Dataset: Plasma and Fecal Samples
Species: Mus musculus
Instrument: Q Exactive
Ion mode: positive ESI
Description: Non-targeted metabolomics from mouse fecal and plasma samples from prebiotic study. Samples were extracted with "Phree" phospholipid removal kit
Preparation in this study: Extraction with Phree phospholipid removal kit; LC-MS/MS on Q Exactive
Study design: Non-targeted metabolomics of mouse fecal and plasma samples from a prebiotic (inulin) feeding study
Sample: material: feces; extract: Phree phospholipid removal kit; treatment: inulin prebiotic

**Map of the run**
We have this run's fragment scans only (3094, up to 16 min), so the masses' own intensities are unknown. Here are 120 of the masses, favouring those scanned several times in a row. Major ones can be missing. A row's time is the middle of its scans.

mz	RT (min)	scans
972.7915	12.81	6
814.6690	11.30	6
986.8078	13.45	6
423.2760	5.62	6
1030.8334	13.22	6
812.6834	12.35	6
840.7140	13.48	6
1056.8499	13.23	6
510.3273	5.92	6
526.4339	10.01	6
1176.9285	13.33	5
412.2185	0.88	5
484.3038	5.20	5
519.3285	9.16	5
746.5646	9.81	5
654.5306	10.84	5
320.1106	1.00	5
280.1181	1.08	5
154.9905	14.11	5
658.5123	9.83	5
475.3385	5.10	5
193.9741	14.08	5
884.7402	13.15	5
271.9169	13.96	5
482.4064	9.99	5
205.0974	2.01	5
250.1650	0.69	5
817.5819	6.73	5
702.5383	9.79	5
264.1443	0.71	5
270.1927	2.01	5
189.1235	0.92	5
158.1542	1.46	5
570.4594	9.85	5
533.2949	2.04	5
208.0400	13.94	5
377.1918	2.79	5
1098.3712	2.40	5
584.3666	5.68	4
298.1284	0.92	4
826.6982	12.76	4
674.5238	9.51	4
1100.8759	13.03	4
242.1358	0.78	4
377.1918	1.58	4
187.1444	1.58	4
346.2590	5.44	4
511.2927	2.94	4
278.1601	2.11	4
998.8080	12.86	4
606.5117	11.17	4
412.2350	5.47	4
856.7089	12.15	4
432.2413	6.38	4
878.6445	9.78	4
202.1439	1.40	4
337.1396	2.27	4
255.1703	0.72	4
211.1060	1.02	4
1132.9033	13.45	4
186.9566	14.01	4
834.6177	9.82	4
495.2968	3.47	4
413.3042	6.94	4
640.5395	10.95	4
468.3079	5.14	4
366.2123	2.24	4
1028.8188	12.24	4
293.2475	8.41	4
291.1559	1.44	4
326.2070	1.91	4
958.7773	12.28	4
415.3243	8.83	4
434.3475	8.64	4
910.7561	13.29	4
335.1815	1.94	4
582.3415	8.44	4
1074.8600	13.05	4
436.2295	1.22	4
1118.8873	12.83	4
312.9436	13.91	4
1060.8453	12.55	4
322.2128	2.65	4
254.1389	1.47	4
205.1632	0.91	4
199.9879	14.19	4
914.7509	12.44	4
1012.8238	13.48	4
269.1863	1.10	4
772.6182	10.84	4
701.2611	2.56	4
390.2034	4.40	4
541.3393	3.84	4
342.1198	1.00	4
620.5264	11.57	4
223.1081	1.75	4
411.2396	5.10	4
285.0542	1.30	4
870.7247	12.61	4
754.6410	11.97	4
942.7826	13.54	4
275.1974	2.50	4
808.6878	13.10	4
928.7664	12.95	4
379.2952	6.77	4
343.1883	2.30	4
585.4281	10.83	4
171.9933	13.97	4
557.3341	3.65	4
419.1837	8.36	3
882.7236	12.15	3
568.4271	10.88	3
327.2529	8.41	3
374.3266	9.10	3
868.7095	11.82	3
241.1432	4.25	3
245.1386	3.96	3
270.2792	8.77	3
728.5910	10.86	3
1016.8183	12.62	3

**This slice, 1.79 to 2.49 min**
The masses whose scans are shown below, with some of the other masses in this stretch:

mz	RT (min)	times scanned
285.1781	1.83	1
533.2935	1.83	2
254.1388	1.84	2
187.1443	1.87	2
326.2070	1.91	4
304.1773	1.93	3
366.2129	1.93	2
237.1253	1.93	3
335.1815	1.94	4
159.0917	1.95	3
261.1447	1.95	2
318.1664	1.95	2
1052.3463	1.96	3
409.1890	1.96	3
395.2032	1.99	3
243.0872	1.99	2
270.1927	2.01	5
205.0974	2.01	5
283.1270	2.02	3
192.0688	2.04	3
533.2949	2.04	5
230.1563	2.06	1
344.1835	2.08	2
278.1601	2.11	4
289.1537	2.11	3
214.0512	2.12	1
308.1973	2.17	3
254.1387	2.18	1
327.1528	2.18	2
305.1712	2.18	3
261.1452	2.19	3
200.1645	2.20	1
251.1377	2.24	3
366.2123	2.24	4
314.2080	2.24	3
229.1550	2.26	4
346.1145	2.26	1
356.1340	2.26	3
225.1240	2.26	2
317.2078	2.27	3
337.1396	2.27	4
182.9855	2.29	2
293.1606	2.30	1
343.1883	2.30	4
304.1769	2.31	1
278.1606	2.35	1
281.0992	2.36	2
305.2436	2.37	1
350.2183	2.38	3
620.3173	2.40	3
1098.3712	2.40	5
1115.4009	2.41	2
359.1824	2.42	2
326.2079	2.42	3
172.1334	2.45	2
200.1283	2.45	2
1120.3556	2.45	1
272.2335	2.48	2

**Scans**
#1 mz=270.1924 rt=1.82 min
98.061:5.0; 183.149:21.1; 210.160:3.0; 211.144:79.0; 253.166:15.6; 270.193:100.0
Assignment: [M+H]+ of C12H23N5O2; a weak lead is cyclo(L-Leu-Arg), CC(C)CC1NC(=O)C(CCCNC(=N)N)NC1=O or something close to it. Class: Carboxylic acids and derivatives.
Ranked candidates for C12H23N5O2 [M+H]+: cyclo(L-Leu-Arg), CC(C)CC1NC(=O)C(CCCNC(=N)N)NC1=O, p=0.36; CCC(C)C1NC(=O)C(CCCNC(=N)N)NC1=O (in silico), p=0.08; none of these, p=0.56
Assigned peaks: 98.061 C5H8NO+; 183.149 C10H19N2O+; 211.144 C11H19N2O2+; 253.166 C12H21N4O2+; 270.193 precursor

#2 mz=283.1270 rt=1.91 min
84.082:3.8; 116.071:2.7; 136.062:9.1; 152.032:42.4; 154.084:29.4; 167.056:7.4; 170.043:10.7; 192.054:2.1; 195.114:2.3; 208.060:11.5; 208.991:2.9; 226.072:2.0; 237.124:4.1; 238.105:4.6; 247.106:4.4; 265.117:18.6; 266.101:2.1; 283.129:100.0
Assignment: Tentative formulas, best first: C11H20N2NaO5+, score 0.18. Losses from the precursor: H2O to 265.117, 2 H2O to 247.106, C5H7NO3 to 154.084. Fragments with one fitting formula: 116.071 C5H10NO2+, 84.082 C5H10N+.

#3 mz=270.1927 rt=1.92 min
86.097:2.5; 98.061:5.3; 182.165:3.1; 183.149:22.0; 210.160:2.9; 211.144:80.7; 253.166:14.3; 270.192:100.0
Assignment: [M+H]+ of C12H23N5O2; a weak lead is cyclo(L-Leu-Arg), CC(C)CC1NC(=O)C(CCCNC(=N)N)NC1=O or something close to it. Class: Carboxylic acids and derivatives.
Ranked candidates for C12H23N5O2 [M+H]+: cyclo(L-Leu-Arg), CC(C)CC1NC(=O)C(CCCNC(=N)N)NC1=O, p=0.36; CCC(C)C1NC(=O)C(CCCNC(=N)N)NC1=O (in silico), p=0.08; none of these, p=0.56
Assigned peaks: 98.061 C5H8NO+; 183.149 C10H19N2O+; 211.144 C11H19N2O2+; 253.166 C12H21N4O2+; 270.192 precursor

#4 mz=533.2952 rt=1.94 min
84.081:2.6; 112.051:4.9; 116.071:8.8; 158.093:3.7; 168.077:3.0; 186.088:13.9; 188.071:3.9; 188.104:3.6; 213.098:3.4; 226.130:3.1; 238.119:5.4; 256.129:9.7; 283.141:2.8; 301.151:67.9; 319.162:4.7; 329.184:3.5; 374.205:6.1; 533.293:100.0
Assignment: Fragments with one fitting formula: 158.093 C6H12N3O2+, 116.071 C5H10NO2+.

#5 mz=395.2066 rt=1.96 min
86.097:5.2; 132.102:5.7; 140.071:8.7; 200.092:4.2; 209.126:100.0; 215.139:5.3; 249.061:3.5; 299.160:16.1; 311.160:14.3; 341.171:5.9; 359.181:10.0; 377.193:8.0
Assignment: Fragments with one fitting formula: 132.102 C6H14NO2+, 86.097 C5H12N+.

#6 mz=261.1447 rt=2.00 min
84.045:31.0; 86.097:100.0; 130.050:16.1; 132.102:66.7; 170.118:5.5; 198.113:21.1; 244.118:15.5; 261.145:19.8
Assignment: gamma-Glutamylleucine, C11H20N2O5, [M+H]+, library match (level 2). SMILES CC(C)CC(N=C(O)CCC(N)C(=O)O)C(=O)O Regioisomers cannot be ruled out by MS2. Belongs to Carboxylic acids and derivatives.
Assigned peaks: 84.045 C4H6NO+; 86.097 C5H12N+; 130.050 C5H8NO3+; 132.102 C6H14NO2+; 170.118 C9H16NO2+; 198.113 C10H16NO3+; 244.118 C11H18NO5+; 261.145 precursor

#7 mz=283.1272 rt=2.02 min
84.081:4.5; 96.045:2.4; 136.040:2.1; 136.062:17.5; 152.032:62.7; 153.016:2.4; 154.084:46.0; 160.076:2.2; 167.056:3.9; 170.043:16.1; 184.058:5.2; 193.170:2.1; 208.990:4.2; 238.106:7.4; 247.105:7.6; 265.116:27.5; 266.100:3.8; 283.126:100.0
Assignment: Elutes with scan 6, and the two masses fit one molecule, C11H20N2O5, as [M+H]+ there and [M+Na]+ here. From this scan alone: Tentative formulas, best first: C11H20N2NaO5+, score 0.14. Losses from the precursor: H2O to 265.116, CH3NO to 238.106, C5H7NO3 to 154.084. Fragments with one fitting formula: 136.062 C5H6N5+, 84.081 C5H10N+. Possible markers: 136.062 (protonated adenine).

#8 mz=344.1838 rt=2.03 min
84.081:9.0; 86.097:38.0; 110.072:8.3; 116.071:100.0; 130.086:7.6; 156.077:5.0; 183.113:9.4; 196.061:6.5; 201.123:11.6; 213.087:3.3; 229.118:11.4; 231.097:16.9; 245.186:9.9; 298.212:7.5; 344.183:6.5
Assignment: Ion C15H26N3O6+, likely [M+H]+ of C15H25N3O6; structure open. Class: Polypeptides.
Ranked candidates for C15H25N3O6 [M+H]+: Ile-Asp-Pro, CCC(C)C(N)C(=O)NC(CC(=O)O)C(=O)N1CCCC1C(=O)O, p=0.18; Leu-Asp-Pro, CC(C)CC(N)C(=O)NC(CC(=O)O)C(=O)N1CCCC1C(=O)O, p=0.17; none of these, p=0.65
Assigned peaks: 84.081 C5H10N+; 86.097 C5H12N+; 110.072 C5H8N3+; 116.071 C5H10NO2+; 130.086 C6H12NO2+; 156.077 C6H10N3O2+; 183.113 C9H15N2O2+; 196.061 C9H10NO4+; 201.123 C9H17N2O3+; 229.118 C10H17N2O4+; 231.097 C9H15N2O5+; 245.186 C12H25N2O3+; 344.183 precursor

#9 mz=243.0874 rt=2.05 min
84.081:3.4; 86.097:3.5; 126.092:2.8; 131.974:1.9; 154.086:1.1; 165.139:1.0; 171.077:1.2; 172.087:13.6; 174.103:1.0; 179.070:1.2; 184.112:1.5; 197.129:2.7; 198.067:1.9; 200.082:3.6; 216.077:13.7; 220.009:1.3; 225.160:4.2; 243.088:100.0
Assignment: Tentatively lumichrome, Cc1cc2nc3[nH]c(=O)[nH]c(=O)c3nc2cc1C (C12H10N4O2, [M+H]+). Class: Pteridines and derivatives.
Ranked candidates for C12H10N4O2 [M+H]+: lumichrome, Cc1cc2nc3[nH]c(=O)[nH]c(=O)c3nc2cc1C, p=0.56; 9,10-dimethylbenzo[g]pteridine-2,4-dione, Cc1cccc2nc3c(=O)[nH]c(=O)nc-3n(C)c12, p=0.05; 7,9-dimethyl-1H-benzo[g]pteridine-2,4-dione, Cc1cc(C)c2nc3[nH]c(=O)[nH]c(=O)c3nc2c1, p=0.05; none of these, p=0.34
Assigned peaks: 172.087 C10H10N3+; 198.067 C11H8N3O+; 200.082 C11H10N3O+; 216.077 C11H10N3O2+; 243.088 precursor

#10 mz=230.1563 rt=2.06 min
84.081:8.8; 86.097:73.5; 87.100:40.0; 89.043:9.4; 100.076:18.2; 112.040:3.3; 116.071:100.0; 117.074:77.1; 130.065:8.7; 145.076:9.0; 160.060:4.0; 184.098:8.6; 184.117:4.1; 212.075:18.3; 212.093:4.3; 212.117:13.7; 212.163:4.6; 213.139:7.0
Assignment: Fragments with one fitting formula: 100.076 C5H10NO+, 86.097 C5H12N+, 84.081 C5H10N+. Possible markers: 86.097 (leucine or isoleucine immonium).

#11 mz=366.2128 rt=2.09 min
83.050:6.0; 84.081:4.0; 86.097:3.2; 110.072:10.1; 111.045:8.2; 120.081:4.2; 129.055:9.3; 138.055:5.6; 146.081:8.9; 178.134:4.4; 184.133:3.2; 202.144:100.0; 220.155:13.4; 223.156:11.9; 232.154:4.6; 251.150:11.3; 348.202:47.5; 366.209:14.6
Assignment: Tentative formulas, best first: C16H32NO8+, score 0.88. If C16H32NO8+: fragment formulas: 348.202 C16H30NO7+, 251.150 C11H23O6+, 232.154 C11H22NO4+, 220.155 C10H22NO4+, 202.144 C10H20NO3+, 146.081 C6H12NO3+, 138.055 C7H8NO2+, 129.055 C6H9O3+, 120.081 C8H10N+, 111.045 C6H7O2+, 84.081 C5H10N+, 83.050 C5H7O+. Losses from the precursor: H2O to 348.202, C6H10O4 to 220.155.

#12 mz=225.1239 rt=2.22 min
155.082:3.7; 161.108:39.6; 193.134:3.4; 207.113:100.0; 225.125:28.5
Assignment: Ion C11H17N2O3+, likely [M+H]+ of C11H16N2O3; structure open. This scan alone may not settle the call.
Assigned peaks: 161.108 C10H13N2+; 207.113 C11H15N2O2+; 225.125 precursor

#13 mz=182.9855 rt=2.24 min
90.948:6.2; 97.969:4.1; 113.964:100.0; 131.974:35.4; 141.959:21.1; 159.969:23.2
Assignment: Likely inorganic or metal-containing ion.

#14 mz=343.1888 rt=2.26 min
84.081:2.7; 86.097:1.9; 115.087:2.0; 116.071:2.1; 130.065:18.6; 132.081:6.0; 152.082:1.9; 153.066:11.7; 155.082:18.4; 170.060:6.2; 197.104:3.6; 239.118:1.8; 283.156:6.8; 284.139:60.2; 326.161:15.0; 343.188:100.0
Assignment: Ion C17H23N6O2+, likely [M+H]+ of C17H22N6O2; structure open.
Ranked candidates for C17H22N6O2 [M+H]+: NC(N)=NCCCC1NC(=O)C(Cc2c[nH]c3ccccc23)NC1=O, p=0.18; none of these, p=0.82
Assigned peaks: 84.081 C5H10N+; 130.065 C9H8N+; 132.081 C9H10N+; 153.066 C7H9N2O2+; 155.082 C7H11N2O2+; 170.060 C11H8NO+; 197.104 C8H13N4O2+; 283.156 C16H19N4O+; 284.139 C16H18N3O2+; 326.161 C17H20N5O2+; 343.188 precursor

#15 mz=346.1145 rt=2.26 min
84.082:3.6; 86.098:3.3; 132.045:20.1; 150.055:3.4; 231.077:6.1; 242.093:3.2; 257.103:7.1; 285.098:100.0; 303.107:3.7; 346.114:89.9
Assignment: Unknown.

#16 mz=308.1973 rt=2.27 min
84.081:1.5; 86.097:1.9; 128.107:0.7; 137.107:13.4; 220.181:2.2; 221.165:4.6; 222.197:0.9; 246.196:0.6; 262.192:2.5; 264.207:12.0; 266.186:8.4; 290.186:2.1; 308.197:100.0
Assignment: Ion C16H26N3O3+, likely [M+H]+ of C16H25N3O3; structure open. Class: Carboxylic acids and derivatives. This scan alone may not settle the call.
Ranked candidates for C16H25N3O3 [M+H]+: CC(=O)NC(CCCCNCCCc1cccnc1)C(=O)O (in silico), p=0.13; CC(=O)NC(CCCCN=c1cc(C)n(C)c(C)c1)C(=O)O (in silico), p=0.03; none of these, p=0.84
Assigned peaks: 84.081 C5H10N+; 86.097 C5H12N+; 128.107 C7H14NO+; 137.107 C8H13N2+; 220.181 C13H22N3+; 221.165 C13H21N2O+; 222.197 C13H24N3+; 246.196 C15H24N3+; 262.192 C15H24N3O+; 264.207 C15H26N3O+; 266.186 C14H24N3O2+; 290.186 C16H24N3O2+; 308.197 precursor

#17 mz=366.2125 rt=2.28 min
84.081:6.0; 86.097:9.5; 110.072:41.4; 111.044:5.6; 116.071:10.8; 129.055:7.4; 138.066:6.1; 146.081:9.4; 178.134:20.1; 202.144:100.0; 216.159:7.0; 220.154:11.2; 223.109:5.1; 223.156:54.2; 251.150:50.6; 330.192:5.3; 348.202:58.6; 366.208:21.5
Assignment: Losses from the precursor: H2O to 348.202, C6H10O4 to 220.154. Fragments with one fitting formula: 146.081 C6H12NO3+, 138.066 C6H8N3O+, 129.055 C6H9O3+, 116.071 C5H10NO2+, 111.044 C6H7O2+, 86.097 C5H12N+, 84.081 C5H10N+.

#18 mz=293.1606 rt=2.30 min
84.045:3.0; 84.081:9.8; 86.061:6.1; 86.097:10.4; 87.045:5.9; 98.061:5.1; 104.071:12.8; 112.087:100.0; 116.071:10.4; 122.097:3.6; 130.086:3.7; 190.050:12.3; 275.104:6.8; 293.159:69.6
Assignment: Tentative formulas, best first: C14H21N4O3+, score 0.44. Fragments with one fitting formula: 116.071 C5H10NO2+, 112.087 C5H10N3+, 104.071 C4H10NO2+, 98.061 C5H8NO+, 87.045 C4H7O2+, 86.097 C5H12N+, 86.061 C4H8NO+, 84.081 C5H10N+.

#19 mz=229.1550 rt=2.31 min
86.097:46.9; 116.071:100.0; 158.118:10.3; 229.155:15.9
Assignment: [M+H]+ of C11H20N2O3; a weak lead is H-Ile-Pro-OH, CCC(C)C(N)C(=O)N1CCCC1C(=O)O or something close to it. Class: Carboxylic acids and derivatives.
Ranked candidates for C11H20N2O3 [M+H]+: H-Ile-Pro-OH, CCC(C)C(N)C(=O)N1CCCC1C(=O)O, p=0.37; Leucylproline, CC(C)CC(N)C(=O)N1CCCC1C(=O)O, p=0.14; none of these, p=0.49
Assigned peaks: 86.097 C5H12N+; 116.071 C5H10NO2+; 158.118 C8H16NO2+; 229.155 precursor

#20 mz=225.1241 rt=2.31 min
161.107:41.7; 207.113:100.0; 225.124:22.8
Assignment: Ion C11H17N2O3+, likely [M+H]+ of C11H16N2O3; structure open. This scan alone may not settle the call.
Assigned peaks: 161.107 C10H13N2+; 207.113 C11H15N2O2+; 225.124 precursor

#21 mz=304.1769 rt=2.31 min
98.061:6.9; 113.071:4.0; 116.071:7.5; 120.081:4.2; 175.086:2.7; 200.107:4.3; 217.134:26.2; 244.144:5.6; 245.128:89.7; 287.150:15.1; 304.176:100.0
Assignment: [M+H]+ of C15H21N5O2; probably N=C(N)NCCCC1NC(=O)C(Cc2ccccc2)NC1=O or a near isomer. Class: Carboxylic acids and derivatives.
Assigned peaks: 98.061 C5H8NO+; 113.071 C5H9N2O+; 116.071 C5H10NO2+; 120.081 C8H10N+; 200.107 C13H14NO+; 217.134 C13H17N2O+; 244.144 C14H18N3O+; 245.128 C14H17N2O2+; 287.150 C15H19N4O2+; 304.176 precursor

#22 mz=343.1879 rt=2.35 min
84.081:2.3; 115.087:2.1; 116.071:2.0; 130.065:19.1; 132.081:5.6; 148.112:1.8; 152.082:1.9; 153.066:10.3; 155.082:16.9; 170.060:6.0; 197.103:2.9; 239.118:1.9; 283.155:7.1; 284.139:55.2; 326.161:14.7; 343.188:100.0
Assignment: [M+H]+ of C17H22N6O2; a weak lead is NC(N)=NCCCC1NC(=O)C(Cc2c[nH]c3ccccc23)NC1=O or something close to it. Class: Indoles and derivatives.
Assigned peaks: 84.081 C5H10N+; 130.065 C9H8N+; 132.081 C9H10N+; 153.066 C7H9N2O2+; 155.082 C7H11N2O2+; 170.060 C11H8NO+; 197.103 C8H13N4O2+; 283.155 C16H19N4O+; 284.139 C16H18N3O2+; 326.161 C17H20N5O2+; 343.188 precursor

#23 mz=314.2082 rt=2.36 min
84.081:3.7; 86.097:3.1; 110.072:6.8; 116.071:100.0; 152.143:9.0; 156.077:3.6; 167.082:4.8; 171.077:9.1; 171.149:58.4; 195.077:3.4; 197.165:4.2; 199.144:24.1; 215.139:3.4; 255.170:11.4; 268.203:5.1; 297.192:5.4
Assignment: [M+H]+ of C15H27N3O4; a weak lead is Val-Val-Pro, CC(C)C(N)C(=O)NC(C(=O)N1CCCC1C(=O)O)C(C)C or something close to it. Class: Carboxylic acids and derivatives.
Assigned peaks: 110.072 C5H8N3+; 116.071 C5H10NO2+; 152.143 C10H18N+; 167.082 C8H11N2O2+; 171.077 C7H11N2O3+; 171.149 C9H19N2O+; 197.165 C11H21N2O+; 199.144 C10H19N2O2+; 255.170 C13H23N2O3+; 268.203 C14H26N3O2+

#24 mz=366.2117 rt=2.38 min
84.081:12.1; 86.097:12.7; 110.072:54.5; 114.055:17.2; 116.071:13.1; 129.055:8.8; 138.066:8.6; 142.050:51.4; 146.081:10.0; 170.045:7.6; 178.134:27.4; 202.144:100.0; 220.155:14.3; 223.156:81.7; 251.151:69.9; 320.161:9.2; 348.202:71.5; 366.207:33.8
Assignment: Losses from the precursor: H2O to 348.202, C6H10O4 to 220.155. Fragments with one fitting formula: 146.081 C6H12NO3+, 142.050 C6H8NO3+, 138.066 C6H8N3O+, 129.055 C6H9O3+, 116.071 C5H10NO2+, 114.055 C5H8NO2+, 86.097 C5H12N+, 84.081 C5H10N+.

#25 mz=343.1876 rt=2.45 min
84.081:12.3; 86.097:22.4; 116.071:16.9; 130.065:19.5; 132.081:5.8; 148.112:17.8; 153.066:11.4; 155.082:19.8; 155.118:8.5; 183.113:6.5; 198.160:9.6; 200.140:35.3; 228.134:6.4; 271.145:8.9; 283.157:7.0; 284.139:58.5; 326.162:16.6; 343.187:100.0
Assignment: Tentative composition C17H23N6O2+.
Ranked candidates for C17H22N6O2 [M+H]+: NC(N)=NCCCC1NC(=O)C(Cc2c[nH]c3ccccc23)NC1=O, p=0.17; none of these, p=0.83
Assigned peaks: 84.081 C5H10N+; 86.097 C5H12N+; 116.071 C5H10NO2+; 130.065 C9H8N+; 132.081 C9H10N+; 148.112 C10H14N+; 153.066 C7H9N2O2+; 155.082 C7H11N2O2+; 155.118 C8H15N2O+; 183.113 C9H15N2O2+; 200.140 C9H18N3O2+; 283.157 C16H19N4O+; 284.139 C16H18N3O2+; 326.162 C17H20N5O2+; 343.187 precursor

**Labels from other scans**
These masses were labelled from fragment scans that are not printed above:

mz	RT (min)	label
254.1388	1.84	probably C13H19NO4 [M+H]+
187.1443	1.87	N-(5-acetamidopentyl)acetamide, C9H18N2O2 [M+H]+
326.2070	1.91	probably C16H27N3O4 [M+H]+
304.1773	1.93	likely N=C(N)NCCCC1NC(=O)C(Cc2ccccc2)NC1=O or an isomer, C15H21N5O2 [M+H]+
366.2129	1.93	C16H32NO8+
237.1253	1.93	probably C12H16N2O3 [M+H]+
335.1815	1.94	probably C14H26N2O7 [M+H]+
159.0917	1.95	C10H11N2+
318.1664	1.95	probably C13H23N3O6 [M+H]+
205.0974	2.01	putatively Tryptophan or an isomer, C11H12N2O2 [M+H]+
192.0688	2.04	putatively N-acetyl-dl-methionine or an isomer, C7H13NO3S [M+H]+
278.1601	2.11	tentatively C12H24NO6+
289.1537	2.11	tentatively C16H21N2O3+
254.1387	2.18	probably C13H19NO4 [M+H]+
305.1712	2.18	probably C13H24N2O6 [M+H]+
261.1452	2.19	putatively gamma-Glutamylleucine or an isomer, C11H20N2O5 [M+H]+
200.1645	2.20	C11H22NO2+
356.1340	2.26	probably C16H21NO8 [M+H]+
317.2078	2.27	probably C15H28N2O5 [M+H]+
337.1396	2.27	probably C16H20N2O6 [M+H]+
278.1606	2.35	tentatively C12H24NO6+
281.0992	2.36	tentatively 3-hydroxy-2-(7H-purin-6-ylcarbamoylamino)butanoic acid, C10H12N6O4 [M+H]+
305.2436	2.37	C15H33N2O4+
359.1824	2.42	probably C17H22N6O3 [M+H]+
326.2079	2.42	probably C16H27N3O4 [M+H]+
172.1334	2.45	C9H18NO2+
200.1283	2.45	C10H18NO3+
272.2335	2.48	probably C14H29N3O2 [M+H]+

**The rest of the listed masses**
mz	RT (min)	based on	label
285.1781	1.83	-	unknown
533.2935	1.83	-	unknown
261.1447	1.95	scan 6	putatively gamma-Glutamylleucine or an isomer, C11H20N2O5 [M+H]+
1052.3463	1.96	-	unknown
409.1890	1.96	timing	probably [2M+H]+ of the molecule that gives 205.0974 (putatively Tryptophan or an isomer)
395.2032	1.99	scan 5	unknown
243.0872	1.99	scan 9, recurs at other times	tentatively lumichrome, C12H10N4O2 [M+H]+ (perhaps background, or a peak's tail)
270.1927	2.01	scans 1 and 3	tentatively cyclo(L-Leu-Arg) or an isomer, C12H23N5O2 [M+H]+
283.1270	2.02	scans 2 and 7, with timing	probably [M+Na]+ of the molecule that gives 261.1447 (putatively gamma-Glutamylleucine or an isomer)
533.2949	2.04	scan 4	unknown
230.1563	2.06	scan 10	unknown
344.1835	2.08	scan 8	probably C15H25N3O6 [M+H]+
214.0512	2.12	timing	probably [M+Na]+ of the molecule that gives 192.0688 (putatively N-acetyl-dl-methionine or an isomer)
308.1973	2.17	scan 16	probably C16H25N3O3 [M+H]+
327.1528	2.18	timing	probably [M+Na]+ of the molecule that gives 305.1712 (C13H24N2O6)
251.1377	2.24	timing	probably [M+Na]+ of the molecule that gives 229.1550 (tentatively H-Ile-Pro-OH or an isomer)
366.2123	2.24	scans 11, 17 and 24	unknown
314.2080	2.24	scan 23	tentatively Val-Val-Pro or an isomer, C15H27N3O4 [M+H]+
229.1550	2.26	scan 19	tentatively H-Ile-Pro-OH or an isomer, C11H20N2O3 [M+H]+
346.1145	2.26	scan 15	unknown
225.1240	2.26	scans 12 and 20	probably C11H16N2O3 [M+H]+
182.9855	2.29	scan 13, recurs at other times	probably an inorganic or metal-containing ion (perhaps background, or a peak's tail)
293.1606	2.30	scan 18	unknown
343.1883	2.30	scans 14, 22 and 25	tentatively NC(N)=NCCCC1NC(=O)C(Cc2c[nH]c3ccccc23)NC1=O or an isomer, C17H22N6O2 [M+H]+
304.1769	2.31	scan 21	likely N=C(N)NCCCC1NC(=O)C(Cc2ccccc2)NC1=O or an isomer, C15H21N5O2 [M+H]+
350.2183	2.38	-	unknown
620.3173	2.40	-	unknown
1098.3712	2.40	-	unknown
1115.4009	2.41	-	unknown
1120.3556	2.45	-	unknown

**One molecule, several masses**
- At 1.95 min, 2 masses probably come from one molecule, putatively gamma-Glutamylleucine or an isomer (C11H20N2O5): 261.1447 [M+H]+ and 283.1270 [M+Na]+.
- At 2.01 min, 2 masses probably come from one molecule, putatively Tryptophan or an isomer (C11H12N2O2): 205.0974 [M+H]+ and 409.1890 [2M+H]+.
- At 2.04 min, 2 masses probably come from one molecule, putatively N-acetyl-dl-methionine or an isomer (C7H13NO3S): 192.0688 [M+H]+ and 214.0512 [M+Na]+.
- At 2.18 min, 2 masses probably come from one molecule, C13H24N2O6: 305.1712 [M+H]+ and 327.1528 [M+Na]+.
- At 2.26 min, 2 masses probably come from one molecule, tentatively H-Ile-Pro-OH or an isomer (C11H20N2O3): 229.1550 [M+H]+ and 251.1377 [M+Na]+.